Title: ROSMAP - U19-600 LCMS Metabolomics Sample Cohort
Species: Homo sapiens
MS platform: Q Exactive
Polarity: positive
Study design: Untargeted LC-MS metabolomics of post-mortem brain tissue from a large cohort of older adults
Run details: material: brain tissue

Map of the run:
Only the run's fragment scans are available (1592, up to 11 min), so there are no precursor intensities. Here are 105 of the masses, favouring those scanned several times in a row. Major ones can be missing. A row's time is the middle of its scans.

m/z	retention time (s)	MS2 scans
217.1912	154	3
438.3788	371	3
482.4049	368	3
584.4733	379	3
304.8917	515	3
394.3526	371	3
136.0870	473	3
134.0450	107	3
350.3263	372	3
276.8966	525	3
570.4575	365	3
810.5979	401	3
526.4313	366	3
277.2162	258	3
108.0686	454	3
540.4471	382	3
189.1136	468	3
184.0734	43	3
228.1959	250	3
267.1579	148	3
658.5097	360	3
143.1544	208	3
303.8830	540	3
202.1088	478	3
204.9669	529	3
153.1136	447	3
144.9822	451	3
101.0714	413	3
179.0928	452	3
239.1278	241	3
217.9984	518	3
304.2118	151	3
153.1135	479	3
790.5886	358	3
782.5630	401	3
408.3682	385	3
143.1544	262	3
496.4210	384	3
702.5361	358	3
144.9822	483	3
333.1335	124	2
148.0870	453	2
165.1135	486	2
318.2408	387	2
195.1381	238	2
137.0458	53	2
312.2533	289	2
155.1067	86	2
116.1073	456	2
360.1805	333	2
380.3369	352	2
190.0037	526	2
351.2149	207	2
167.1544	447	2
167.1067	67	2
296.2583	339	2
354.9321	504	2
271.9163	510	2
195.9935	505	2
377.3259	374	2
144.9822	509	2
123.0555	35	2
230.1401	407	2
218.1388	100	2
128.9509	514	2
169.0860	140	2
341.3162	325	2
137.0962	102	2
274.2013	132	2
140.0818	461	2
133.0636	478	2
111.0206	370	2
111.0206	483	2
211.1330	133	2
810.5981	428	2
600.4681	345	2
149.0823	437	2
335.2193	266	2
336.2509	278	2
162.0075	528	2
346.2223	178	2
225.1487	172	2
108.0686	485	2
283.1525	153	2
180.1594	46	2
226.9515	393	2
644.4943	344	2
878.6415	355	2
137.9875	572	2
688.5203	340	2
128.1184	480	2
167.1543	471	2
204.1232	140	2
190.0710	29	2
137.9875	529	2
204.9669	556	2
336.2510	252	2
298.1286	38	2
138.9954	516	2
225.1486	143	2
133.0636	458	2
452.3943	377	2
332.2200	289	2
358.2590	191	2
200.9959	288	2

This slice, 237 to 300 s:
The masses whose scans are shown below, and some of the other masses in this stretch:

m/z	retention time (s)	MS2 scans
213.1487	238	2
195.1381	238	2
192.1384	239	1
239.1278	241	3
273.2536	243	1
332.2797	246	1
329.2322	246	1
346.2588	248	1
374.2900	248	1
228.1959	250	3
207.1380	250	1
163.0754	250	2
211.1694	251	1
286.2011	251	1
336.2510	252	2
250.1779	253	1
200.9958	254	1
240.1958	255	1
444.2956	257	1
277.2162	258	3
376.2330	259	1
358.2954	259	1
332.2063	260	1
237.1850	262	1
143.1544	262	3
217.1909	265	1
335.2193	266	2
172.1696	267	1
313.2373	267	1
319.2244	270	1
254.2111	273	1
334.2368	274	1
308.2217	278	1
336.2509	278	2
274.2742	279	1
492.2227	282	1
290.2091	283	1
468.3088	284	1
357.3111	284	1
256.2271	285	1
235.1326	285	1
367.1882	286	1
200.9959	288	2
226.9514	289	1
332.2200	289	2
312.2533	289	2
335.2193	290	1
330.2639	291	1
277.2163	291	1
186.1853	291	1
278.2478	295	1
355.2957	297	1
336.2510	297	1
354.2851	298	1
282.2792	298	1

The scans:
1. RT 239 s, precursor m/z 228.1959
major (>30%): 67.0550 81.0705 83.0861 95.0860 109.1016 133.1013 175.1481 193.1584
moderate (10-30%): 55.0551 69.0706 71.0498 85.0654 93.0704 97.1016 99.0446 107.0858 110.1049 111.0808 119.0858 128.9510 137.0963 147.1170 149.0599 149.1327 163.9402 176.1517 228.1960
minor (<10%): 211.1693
The ion is C13H26NO2+. (p = 1.00).
Peak assignments: 55.0551 C4H7+; 67.0550 C5H7+; 69.0706 C5H9+; 71.0498 C4H7O+; 81.0705 C6H9+; 83.0861 C6H11+; 85.0654 C5H9O+; 93.0704 C7H9+; 95.0860 C7H11+; 97.1016 C7H13+; 99.0446 C5H7O2+; 107.0858 C8H11+; 109.1016 C8H13+; 111.0808 C7H11O+; 119.0858 C9H11+; 133.1013 C10H13+; 147.1170 C11H15+; 149.1327 C11H17+; 175.1481 C13H19+ loss of 2 H2O + NH3; 193.1584 C13H21O+ loss of H2O + NH3; 211.1693 C13H23O2+ loss of NH3; 228.1960 C13H26NO2+ precursor

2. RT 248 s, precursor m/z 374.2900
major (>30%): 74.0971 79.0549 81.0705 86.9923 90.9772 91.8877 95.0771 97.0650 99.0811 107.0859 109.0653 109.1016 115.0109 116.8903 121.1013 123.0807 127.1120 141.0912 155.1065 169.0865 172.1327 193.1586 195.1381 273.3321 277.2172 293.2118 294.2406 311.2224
Ion formula probably C20H40NO5+. (p = 0.66).
Peak assignments: 74.0971 C4H12N+; 79.0549 C6H7+; 81.0705 C6H9+; 97.0650 C6H9O+; 99.0811 C6H11O+; 107.0859 C8H11+; 109.0653 C7H9O+; 109.1016 C8H13+; 121.1013 C9H13+; 123.0807 C8H11O+; 127.1120 C8H15O+; 141.0912 C8H13O2+; 155.1065 C9H15O2+; 169.0865 C9H13O3+; 172.1327 C9H18NO2+; 193.1586 C13H21O+; 195.1381 C12H19O2+; 277.2172 C18H29O2+; 293.2118 C18H29O3+; 311.2224 C18H31O4+

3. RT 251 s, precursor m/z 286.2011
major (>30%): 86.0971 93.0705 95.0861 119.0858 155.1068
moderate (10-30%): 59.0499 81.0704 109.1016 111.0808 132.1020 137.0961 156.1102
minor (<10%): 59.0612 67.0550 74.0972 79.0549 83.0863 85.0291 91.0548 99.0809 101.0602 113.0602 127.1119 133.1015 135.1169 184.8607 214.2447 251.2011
The ion is C15H28NO4+. (p = 0.93).
Peak assignments: 59.0499 C3H7O+; 67.0550 C5H7+; 74.0972 C4H12N+; 79.0549 C6H7+; 81.0704 C6H9+; 83.0863 C6H11+; 85.0291 C4H5O2+; 86.0971 C5H12N+; 91.0548 C7H7+; 93.0705 C7H9+; 95.0861 C7H11+; 99.0809 C6H11O+; 101.0602 C5H9O2+; 109.1016 C8H13+; 111.0808 C7H11O+; 113.0602 C6H9O2+; 119.0858 C9H11+; 127.1119 C8H15O+; 132.1020 C6H14NO2+; 133.1015 C10H13+; 135.1169 C10H15+; 137.0961 C9H13O+; 155.1068 C9H15O2+

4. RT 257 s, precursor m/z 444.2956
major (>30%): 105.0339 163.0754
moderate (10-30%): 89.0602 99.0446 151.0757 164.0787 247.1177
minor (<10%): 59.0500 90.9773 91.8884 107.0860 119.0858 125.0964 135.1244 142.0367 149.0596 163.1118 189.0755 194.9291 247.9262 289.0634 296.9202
Ion formula probably C23H42NO7+. (p = 0.51).
Peak assignments: 59.0500 C3H7O+; 89.0602 C4H9O2+; 99.0446 C5H7O2+; 105.0339 C7H5O+; 107.0860 C8H11+; 119.0858 C9H11+; 125.0964 C8H13O+; 149.0596 C9H9O2+; 151.0757 C9H11O2+; 163.0754 C10H11O2+; 163.1118 C11H15O+; 189.0755 C8H13O5+; 247.1177 C11H19O6+

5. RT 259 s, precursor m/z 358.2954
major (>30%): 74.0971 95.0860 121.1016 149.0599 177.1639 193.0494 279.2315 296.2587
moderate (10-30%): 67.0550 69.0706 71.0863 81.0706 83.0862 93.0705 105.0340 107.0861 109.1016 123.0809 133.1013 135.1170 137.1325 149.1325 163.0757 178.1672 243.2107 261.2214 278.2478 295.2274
The ion is C20H40NO4+. (p = 0.95).
Peak assignments: 67.0550 C5H7+; 69.0706 C5H9+; 71.0863 C5H11+; 81.0706 C6H9+; 83.0862 C6H11+; 93.0705 C7H9+; 95.0860 C7H11+; 105.0340 C7H5O+; 107.0861 C8H11+; 109.1016 C8H13+; 121.1016 C9H13+; 123.0809 C8H11O+; 133.1013 C10H13+; 135.1170 C10H15+; 137.1325 C10H17+; 149.0599 C9H9O2+; 149.1325 C11H17+; 163.0757 C10H11O2+; 177.1639 C13H21+; 243.2107 C18H27+; 261.2214 C18H29O+; 278.2478 C18H32NO+; 295.2274 C18H31O3+; 296.2587 C18H34NO2+ loss of C2H6O2

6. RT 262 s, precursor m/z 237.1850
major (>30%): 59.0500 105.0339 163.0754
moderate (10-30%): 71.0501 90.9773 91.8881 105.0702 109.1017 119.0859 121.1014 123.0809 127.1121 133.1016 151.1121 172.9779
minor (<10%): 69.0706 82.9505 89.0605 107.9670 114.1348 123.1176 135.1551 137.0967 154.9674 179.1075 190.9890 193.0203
Likely formula C15H24O2 ([M+H]+, ion C15H25O2+). (p = 0.92).
Peak assignments: 59.0500 C3H7O+; 69.0706 C5H9+; 71.0501 C4H7O+; 105.0339 C7H5O+; 105.0702 C8H9+; 109.1017 C8H13+; 119.0859 C9H11+; 121.1014 C9H13+; 123.0809 C8H11O+; 123.1176 C9H15+; 127.1121 C8H15O+; 133.1016 C10H13+; 137.0967 C9H13O+; 151.1121 C10H15O+ loss of C5H10O; 179.1075 C11H15O2+ loss of C4H10

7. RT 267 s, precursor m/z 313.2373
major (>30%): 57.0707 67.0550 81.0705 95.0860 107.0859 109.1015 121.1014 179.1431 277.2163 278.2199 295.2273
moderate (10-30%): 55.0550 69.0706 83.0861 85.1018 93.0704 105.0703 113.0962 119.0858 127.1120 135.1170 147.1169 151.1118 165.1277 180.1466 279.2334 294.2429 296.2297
The ion is C18H33O4+. (p = 1.00).
Peak assignments: 55.0550 C4H7+; 57.0707 C4H9+; 67.0550 C5H7+; 69.0706 C5H9+; 81.0705 C6H9+; 83.0861 C6H11+; 85.1018 C6H13+; 93.0704 C7H9+; 95.0860 C7H11+; 105.0703 C8H9+; 107.0859 C8H11+; 109.1015 C8H13+; 113.0962 C7H13O+; 119.0858 C9H11+; 121.1014 C9H13+; 127.1120 C8H15O+; 135.1170 C10H15+; 147.1169 C11H15+; 151.1118 C10H15O+; 165.1277 C11H17O+; 179.1431 C12H19O+; 277.2163 C18H29O2+ loss of 2 H2O; 295.2273 C18H31O3+ loss of H2O

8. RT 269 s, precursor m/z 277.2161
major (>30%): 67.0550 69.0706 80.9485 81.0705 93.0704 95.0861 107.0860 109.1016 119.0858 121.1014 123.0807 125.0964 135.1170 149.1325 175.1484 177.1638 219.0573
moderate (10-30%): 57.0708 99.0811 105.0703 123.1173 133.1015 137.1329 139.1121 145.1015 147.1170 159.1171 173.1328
The ion is C18H29O2+. (p = 1.00).
Peak assignments: 57.0708 C4H9+; 67.0550 C5H7+; 69.0706 C5H9+; 81.0705 C6H9+; 93.0704 C7H9+; 95.0861 C7H11+; 99.0811 C6H11O+; 105.0703 C8H9+; 107.0860 C8H11+; 109.1016 C8H13+; 119.0858 C9H11+; 121.1014 C9H13+; 123.0807 C8H11O+; 123.1173 C9H15+; 125.0964 C8H13O+; 133.1015 C10H13+; 135.1170 C10H15+; 137.1329 C10H17+; 139.1121 C9H15O+; 145.1015 C11H13+; 147.1170 C11H15+; 149.1325 C11H17+; 159.1171 C12H15+; 173.1328 C13H17+; 175.1484 C13H19+; 177.1638 C13H21+

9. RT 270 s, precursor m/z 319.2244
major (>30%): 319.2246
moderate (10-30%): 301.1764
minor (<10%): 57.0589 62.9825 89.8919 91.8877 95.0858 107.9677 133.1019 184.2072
The ion is C18H32NaO3+. Another ion of the same compound would help confirm this.

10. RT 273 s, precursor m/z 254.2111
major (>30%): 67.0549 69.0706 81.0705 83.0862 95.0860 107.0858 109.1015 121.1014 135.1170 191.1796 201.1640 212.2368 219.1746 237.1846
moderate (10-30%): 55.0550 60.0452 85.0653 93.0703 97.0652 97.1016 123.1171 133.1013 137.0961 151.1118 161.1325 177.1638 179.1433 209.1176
The ion is C15H28NO2+. (p = 1.00).
Peak assignments: 55.0550 C4H7+; 67.0549 C5H7+; 69.0706 C5H9+; 81.0705 C6H9+; 83.0862 C6H11+; 85.0653 C5H9O+; 93.0703 C7H9+; 95.0860 C7H11+; 97.0652 C6H9O+; 97.1016 C7H13+; 107.0858 C8H11+; 109.1015 C8H13+; 121.1014 C9H13+; 123.1171 C9H15+; 133.1013 C10H13+; 135.1170 C10H15+; 137.0961 C9H13O+; 151.1118 C10H15O+; 161.1325 C12H17+; 177.1638 C13H21+ loss of C2H7NO2; 179.1433 C12H19O+ loss of C3H9NO; 191.1796 C14H23+ loss of CH5NO2; 201.1640 C15H21+ loss of 2 H2O + NH3; 219.1746 C15H23O+ loss of H2O + NH3; 237.1846 C15H25O2+ loss of NH3

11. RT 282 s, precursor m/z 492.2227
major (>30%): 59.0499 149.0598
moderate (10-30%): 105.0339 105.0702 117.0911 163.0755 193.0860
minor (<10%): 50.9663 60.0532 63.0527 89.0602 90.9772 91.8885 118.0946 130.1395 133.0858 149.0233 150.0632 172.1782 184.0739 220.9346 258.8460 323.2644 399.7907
Likely formula C25H30O9 ([M+NH4]+, ion C25H34NO9+). (p = 0.96).
Peak assignments: 59.0499 C3H7O+; 89.0602 C4H9O2+; 105.0339 C7H5O+; 105.0702 C8H9+; 117.0911 C6H13O2+; 133.0858 C6H13O3+; 149.0233 C8H5O3+; 149.0598 C9H9O2+; 163.0755 C10H11O2+; 193.0860 C11H13O3+

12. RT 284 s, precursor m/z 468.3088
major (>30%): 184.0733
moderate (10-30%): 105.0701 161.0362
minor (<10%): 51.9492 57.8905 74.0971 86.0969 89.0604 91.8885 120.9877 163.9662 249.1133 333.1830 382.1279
The ion is C22H47NO7P+. (p = 0.99). Likely class: Glycerophospholipids.
Peak assignments: 74.0971 C4H12N+; 86.0969 C5H12N+; 89.0604 C4H9O2+; 105.0701 C8H9+; 161.0362 C6H10O3P+; 184.0733 C5H15NO4P+; 249.1133 C14H17O4+

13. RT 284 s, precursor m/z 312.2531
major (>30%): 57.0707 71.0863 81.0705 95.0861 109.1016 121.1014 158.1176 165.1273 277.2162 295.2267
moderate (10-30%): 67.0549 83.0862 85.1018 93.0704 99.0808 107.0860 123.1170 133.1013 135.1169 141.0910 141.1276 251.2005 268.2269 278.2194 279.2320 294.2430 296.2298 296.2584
The ion is C18H34NO3+. (p = 1.00).
Peak assignments: 57.0707 C4H9+; 67.0549 C5H7+; 71.0863 C5H11+; 81.0705 C6H9+; 83.0862 C6H11+; 85.1018 C6H13+; 93.0704 C7H9+; 95.0861 C7H11+; 99.0808 C6H11O+; 107.0860 C8H11+; 109.1016 C8H13+; 121.1014 C9H13+; 123.1170 C9H15+; 133.1013 C10H13+; 135.1169 C10H15+; 141.0910 C8H13O2+; 141.1276 C9H17O+; 158.1176 C8H16NO2+; 165.1273 C11H17O+; 251.2005 C16H27O2+ loss of C2H7NO; 268.2269 C16H30NO2+ loss of C2H4O; 277.2162 C18H29O2+ loss of H2O + NH3; 294.2430 C18H32NO2+ loss of H2O; 295.2267 C18H31O3+ loss of NH3

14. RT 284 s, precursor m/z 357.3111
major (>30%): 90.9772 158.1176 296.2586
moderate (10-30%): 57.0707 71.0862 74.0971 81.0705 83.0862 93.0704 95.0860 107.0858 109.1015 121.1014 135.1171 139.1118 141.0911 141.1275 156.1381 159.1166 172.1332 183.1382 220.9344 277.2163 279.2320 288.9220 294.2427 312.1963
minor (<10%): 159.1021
The ion is C20H41N2O3+. Another ion of the same compound would help confirm this. (p = 0.97).
Peak assignments: 57.0707 C4H9+; 71.0862 C5H11+; 74.0971 C4H12N+; 81.0705 C6H9+; 83.0862 C6H11+; 93.0704 C7H9+; 95.0860 C7H11+; 107.0858 C8H11+; 109.1015 C8H13+; 121.1014 C9H13+; 135.1171 C10H15+; 139.1118 C9H15O+; 141.0911 C8H13O2+; 141.1275 C9H17O+; 156.1381 C9H18NO+; 158.1176 C8H16NO2+; 159.1021 C8H15O3+; 159.1166 C12H15+; 172.1332 C9H18NO2+; 183.1382 C11H19O2+; 279.2320 C18H31O2+; 294.2427 C18H32NO2+; 296.2586 C18H34NO2+ loss of C2H7NO

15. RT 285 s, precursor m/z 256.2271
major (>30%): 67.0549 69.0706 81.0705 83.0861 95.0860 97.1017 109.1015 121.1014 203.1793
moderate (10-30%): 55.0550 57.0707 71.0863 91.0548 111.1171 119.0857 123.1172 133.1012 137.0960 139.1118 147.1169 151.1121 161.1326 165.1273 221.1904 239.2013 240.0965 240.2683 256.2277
The ion is C15H30NO2+. (p = 1.00).
Peak assignments: 55.0550 C4H7+; 57.0707 C4H9+; 67.0549 C5H7+; 69.0706 C5H9+; 71.0863 C5H11+; 81.0705 C6H9+; 83.0861 C6H11+; 91.0548 C7H7+; 95.0860 C7H11+; 97.1017 C7H13+; 109.1015 C8H13+; 111.1171 C8H15+; 119.0857 C9H11+; 121.1014 C9H13+; 123.1172 C9H15+; 133.1012 C10H13+; 137.0960 C9H13O+; 139.1118 C9H15O+; 161.1326 C12H17+; 203.1793 C15H23+ loss of 2 H2O + NH3; 221.1904 C15H25O+ loss of H2O + NH3; 239.2013 C15H27O2+ loss of NH3; 256.2277 C15H30NO2+ precursor

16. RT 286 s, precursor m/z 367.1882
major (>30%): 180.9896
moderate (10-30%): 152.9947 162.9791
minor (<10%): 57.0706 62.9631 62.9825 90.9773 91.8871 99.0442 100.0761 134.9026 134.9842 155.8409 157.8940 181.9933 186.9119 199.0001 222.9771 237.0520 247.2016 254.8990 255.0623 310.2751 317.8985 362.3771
Likely formula C16H31O7P ([M+H]+, ion C16H32O7P+). (p = 0.93). Likely class: Organic phosphonic acids and derivatives.
Chance of each structure for C16H31O7P [M+H]+: CCCCOC(=O)CC(C(=O)O)P(=O)(OCCCC)OCCCC (in silico) 0.07; CCCCOC(=O)CC(C(=O)OCCCC)P(=O)(OCC)OCC (in silico) 0.05; not listed 0.88
Peak assignments: 134.9842 C3H4O4P+; 152.9947 C3H6O5P+; 162.9791 C4H4O5P+; 180.9896 C4H6O6P+; 237.0520 C8H14O6P+

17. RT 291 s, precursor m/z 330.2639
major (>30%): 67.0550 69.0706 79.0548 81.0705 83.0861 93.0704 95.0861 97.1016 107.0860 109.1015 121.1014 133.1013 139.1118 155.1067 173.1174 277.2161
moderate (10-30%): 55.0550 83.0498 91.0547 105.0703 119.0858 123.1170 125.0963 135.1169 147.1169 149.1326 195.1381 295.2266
Likely formula C18H32O4 ([M+NH4]+, ion C18H36NO4+). (p = 0.99).
Peak assignments: 55.0550 C4H7+; 67.0550 C5H7+; 69.0706 C5H9+; 79.0548 C6H7+; 81.0705 C6H9+; 83.0498 C5H7O+; 83.0861 C6H11+; 91.0547 C7H7+; 93.0704 C7H9+; 95.0861 C7H11+; 97.1016 C7H13+; 105.0703 C8H9+; 107.0860 C8H11+; 109.1015 C8H13+; 119.0858 C9H11+; 121.1014 C9H13+; 123.1170 C9H15+; 125.0963 C8H13O+; 133.1013 C10H13+; 135.1169 C10H15+; 139.1118 C9H15O+; 147.1169 C11H15+; 149.1326 C11H17+; 155.1067 C9H15O2+; 173.1174 C9H17O3+; 277.2161 C18H29O2+ loss of 2 H2O + NH3; 295.2266 C18H31O3+ loss of H2O + NH3

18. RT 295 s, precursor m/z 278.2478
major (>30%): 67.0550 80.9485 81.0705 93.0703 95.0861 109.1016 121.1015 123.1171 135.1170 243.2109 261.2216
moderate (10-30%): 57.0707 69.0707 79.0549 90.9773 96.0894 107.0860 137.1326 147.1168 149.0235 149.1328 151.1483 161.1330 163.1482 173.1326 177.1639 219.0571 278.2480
The ion is C18H32NO+. (p = 0.96).
Peak assignments: 57.0707 C4H9+; 67.0550 C5H7+; 69.0707 C5H9+; 79.0549 C6H7+; 81.0705 C6H9+; 93.0703 C7H9+; 95.0861 C7H11+; 107.0860 C8H11+; 109.1016 C8H13+; 121.1015 C9H13+; 123.1171 C9H15+; 135.1170 C10H15+; 137.1326 C10H17+; 147.1168 C11H15+; 149.1328 C11H17+; 151.1483 C11H19+; 161.1330 C12H17+; 163.1482 C12H19+; 177.1639 C13H21+; 243.2109 C18H27+ loss of H2O + NH3; 261.2216 C18H29O+ loss of NH3; 278.2480 C18H32NO+ precursor

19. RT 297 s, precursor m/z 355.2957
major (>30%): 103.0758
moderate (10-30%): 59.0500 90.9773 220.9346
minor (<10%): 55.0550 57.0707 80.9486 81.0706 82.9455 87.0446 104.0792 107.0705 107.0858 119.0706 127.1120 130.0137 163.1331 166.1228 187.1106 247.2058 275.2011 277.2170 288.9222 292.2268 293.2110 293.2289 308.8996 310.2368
Ion formula probably C20H39N2O3+. Another ion of the same compound would help confirm this. (p = 0.88).
Peak assignments: 57.0707 C4H9+; 59.0500 C3H7O+; 87.0446 C4H7O2+; 103.0758 C5H11O2+

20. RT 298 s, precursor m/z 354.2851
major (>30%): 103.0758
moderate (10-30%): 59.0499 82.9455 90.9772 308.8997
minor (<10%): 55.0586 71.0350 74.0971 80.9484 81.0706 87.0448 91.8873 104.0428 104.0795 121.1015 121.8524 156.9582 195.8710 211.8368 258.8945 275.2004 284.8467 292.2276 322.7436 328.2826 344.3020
Tentatively CCCCOCCOCCOCOCCOCCOCCCC (C17H36O6, [M+NH4]+). A better scan would help confirm this. (p = 0.56).
Chance of each structure for C17H36O6 [M+NH4]+: CCCCOCCOCCOCOCCOCCOCCCC 0.56; not listed 0.44
Peak assignments: 59.0499 C3H7O+; 81.0706 C6H9+; 87.0448 C4H7O2+; 103.0758 C5H11O2+; 121.1015 C9H13+

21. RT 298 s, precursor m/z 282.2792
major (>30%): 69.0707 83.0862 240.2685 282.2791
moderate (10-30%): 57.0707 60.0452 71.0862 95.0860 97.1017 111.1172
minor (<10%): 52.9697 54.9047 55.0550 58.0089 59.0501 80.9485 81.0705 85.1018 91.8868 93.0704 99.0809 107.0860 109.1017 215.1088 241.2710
The ion is C18H36NO+. (p = 1.00).
Chance of each structure: N-[(E)-hexadec-2-enyl]acetamide, CCCCCCCCCCCCCC=CCNC(C)=O as [M+H]+ 0.26; N-[(2S,3R)-3-hydroxyhexadecan-2-yl]acetamide, CCCCCCCCCCCCCC(O)C(C)NC(C)=O as [M+H-H2O]+ 0.08; not listed 0.66
Peak assignments: 55.0550 C4H7+; 57.0707 C4H9+; 59.0501 C3H7O+; 60.0452 C2H6NO+; 69.0707 C5H9+; 71.0862 C5H11+; 81.0705 C6H9+; 83.0862 C6H11+; 85.1018 C6H13+; 93.0704 C7H9+; 95.0860 C7H11+; 97.1017 C7H13+; 99.0809 C6H11O+; 107.0860 C8H11+; 109.1017 C8H13+; 111.1172 C8H15+; 240.2685 C16H34N+ loss of C2H2O; 282.2791 C18H36NO+ precursor

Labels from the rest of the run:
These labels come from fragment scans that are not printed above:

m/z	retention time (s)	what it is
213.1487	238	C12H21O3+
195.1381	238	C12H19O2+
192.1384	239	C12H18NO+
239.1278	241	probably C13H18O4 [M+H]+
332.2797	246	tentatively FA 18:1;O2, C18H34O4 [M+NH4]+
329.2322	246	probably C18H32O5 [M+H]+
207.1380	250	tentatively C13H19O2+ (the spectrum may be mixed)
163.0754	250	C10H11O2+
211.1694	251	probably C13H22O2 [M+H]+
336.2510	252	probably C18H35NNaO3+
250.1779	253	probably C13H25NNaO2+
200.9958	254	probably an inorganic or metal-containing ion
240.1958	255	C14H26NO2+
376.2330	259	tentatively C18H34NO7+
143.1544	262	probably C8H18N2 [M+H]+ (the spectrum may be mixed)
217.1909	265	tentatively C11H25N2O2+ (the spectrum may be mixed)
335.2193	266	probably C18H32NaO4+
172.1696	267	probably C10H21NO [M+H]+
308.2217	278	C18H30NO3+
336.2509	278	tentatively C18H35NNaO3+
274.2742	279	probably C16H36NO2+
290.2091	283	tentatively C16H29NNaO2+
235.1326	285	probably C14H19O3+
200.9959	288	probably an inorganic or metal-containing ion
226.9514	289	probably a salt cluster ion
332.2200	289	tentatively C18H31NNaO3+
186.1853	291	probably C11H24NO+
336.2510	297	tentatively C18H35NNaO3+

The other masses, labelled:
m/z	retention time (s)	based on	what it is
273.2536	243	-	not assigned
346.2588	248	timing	probably [M+NH4]+ of the molecule that gives 329.2322 (C18H32O5)
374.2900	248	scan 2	tentatively C20H40NO5+
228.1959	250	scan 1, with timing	probably [M+NH4]+ of the molecule that gives 211.1694 (C13H22O2)
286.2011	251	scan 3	C15H28NO4+
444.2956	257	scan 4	tentatively C23H42NO7+
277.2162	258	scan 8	C18H29O2+
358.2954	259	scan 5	C20H40NO4+
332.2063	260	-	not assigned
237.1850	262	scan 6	probably C15H24O2 [M+H]+
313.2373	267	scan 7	C18H33O4+
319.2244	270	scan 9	probably C18H32NaO3+
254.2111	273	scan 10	C15H28NO2+
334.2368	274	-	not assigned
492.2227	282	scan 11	probably C25H30O9 [M+NH4]+
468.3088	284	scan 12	C22H47NO7P+
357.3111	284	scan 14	probably C20H41N2O3+
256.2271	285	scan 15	C15H30NO2+
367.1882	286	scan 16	probably C16H31O7P [M+H]+
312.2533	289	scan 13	C18H34NO3+
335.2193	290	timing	probably [M+Na]+ of the molecule that gives 330.2639 (C18H32O4)
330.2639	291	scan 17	probably C18H32O4 [M+NH4]+
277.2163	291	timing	probably [M+H-2H2O]+ of the molecule that gives 330.2639 (C18H32O4)
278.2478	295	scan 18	C18H32NO+
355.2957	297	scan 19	tentatively C20H39N2O3+
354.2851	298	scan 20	tentatively CCCCOCCOCCOCOCCOCCOCCCC, C17H36O6 [M+NH4]+, usually a lab contaminant
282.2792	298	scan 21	C18H36NO+

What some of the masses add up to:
- At 246 s, 2 masses probably come from one molecule, C18H32O5: 329.2322 [M+H]+ and 346.2588 [M+NH4]+.
- At 251 s, 2 masses probably come from one molecule, C13H22O2: 211.1694 [M+H]+ and 228.1959 [M+NH4]+.
- At 291 s, 3 masses probably come from one molecule, C18H32O4: 330.2639 [M+NH4]+, 335.2193 [M+Na]+ and 277.2163 [M+H-2H2O]+.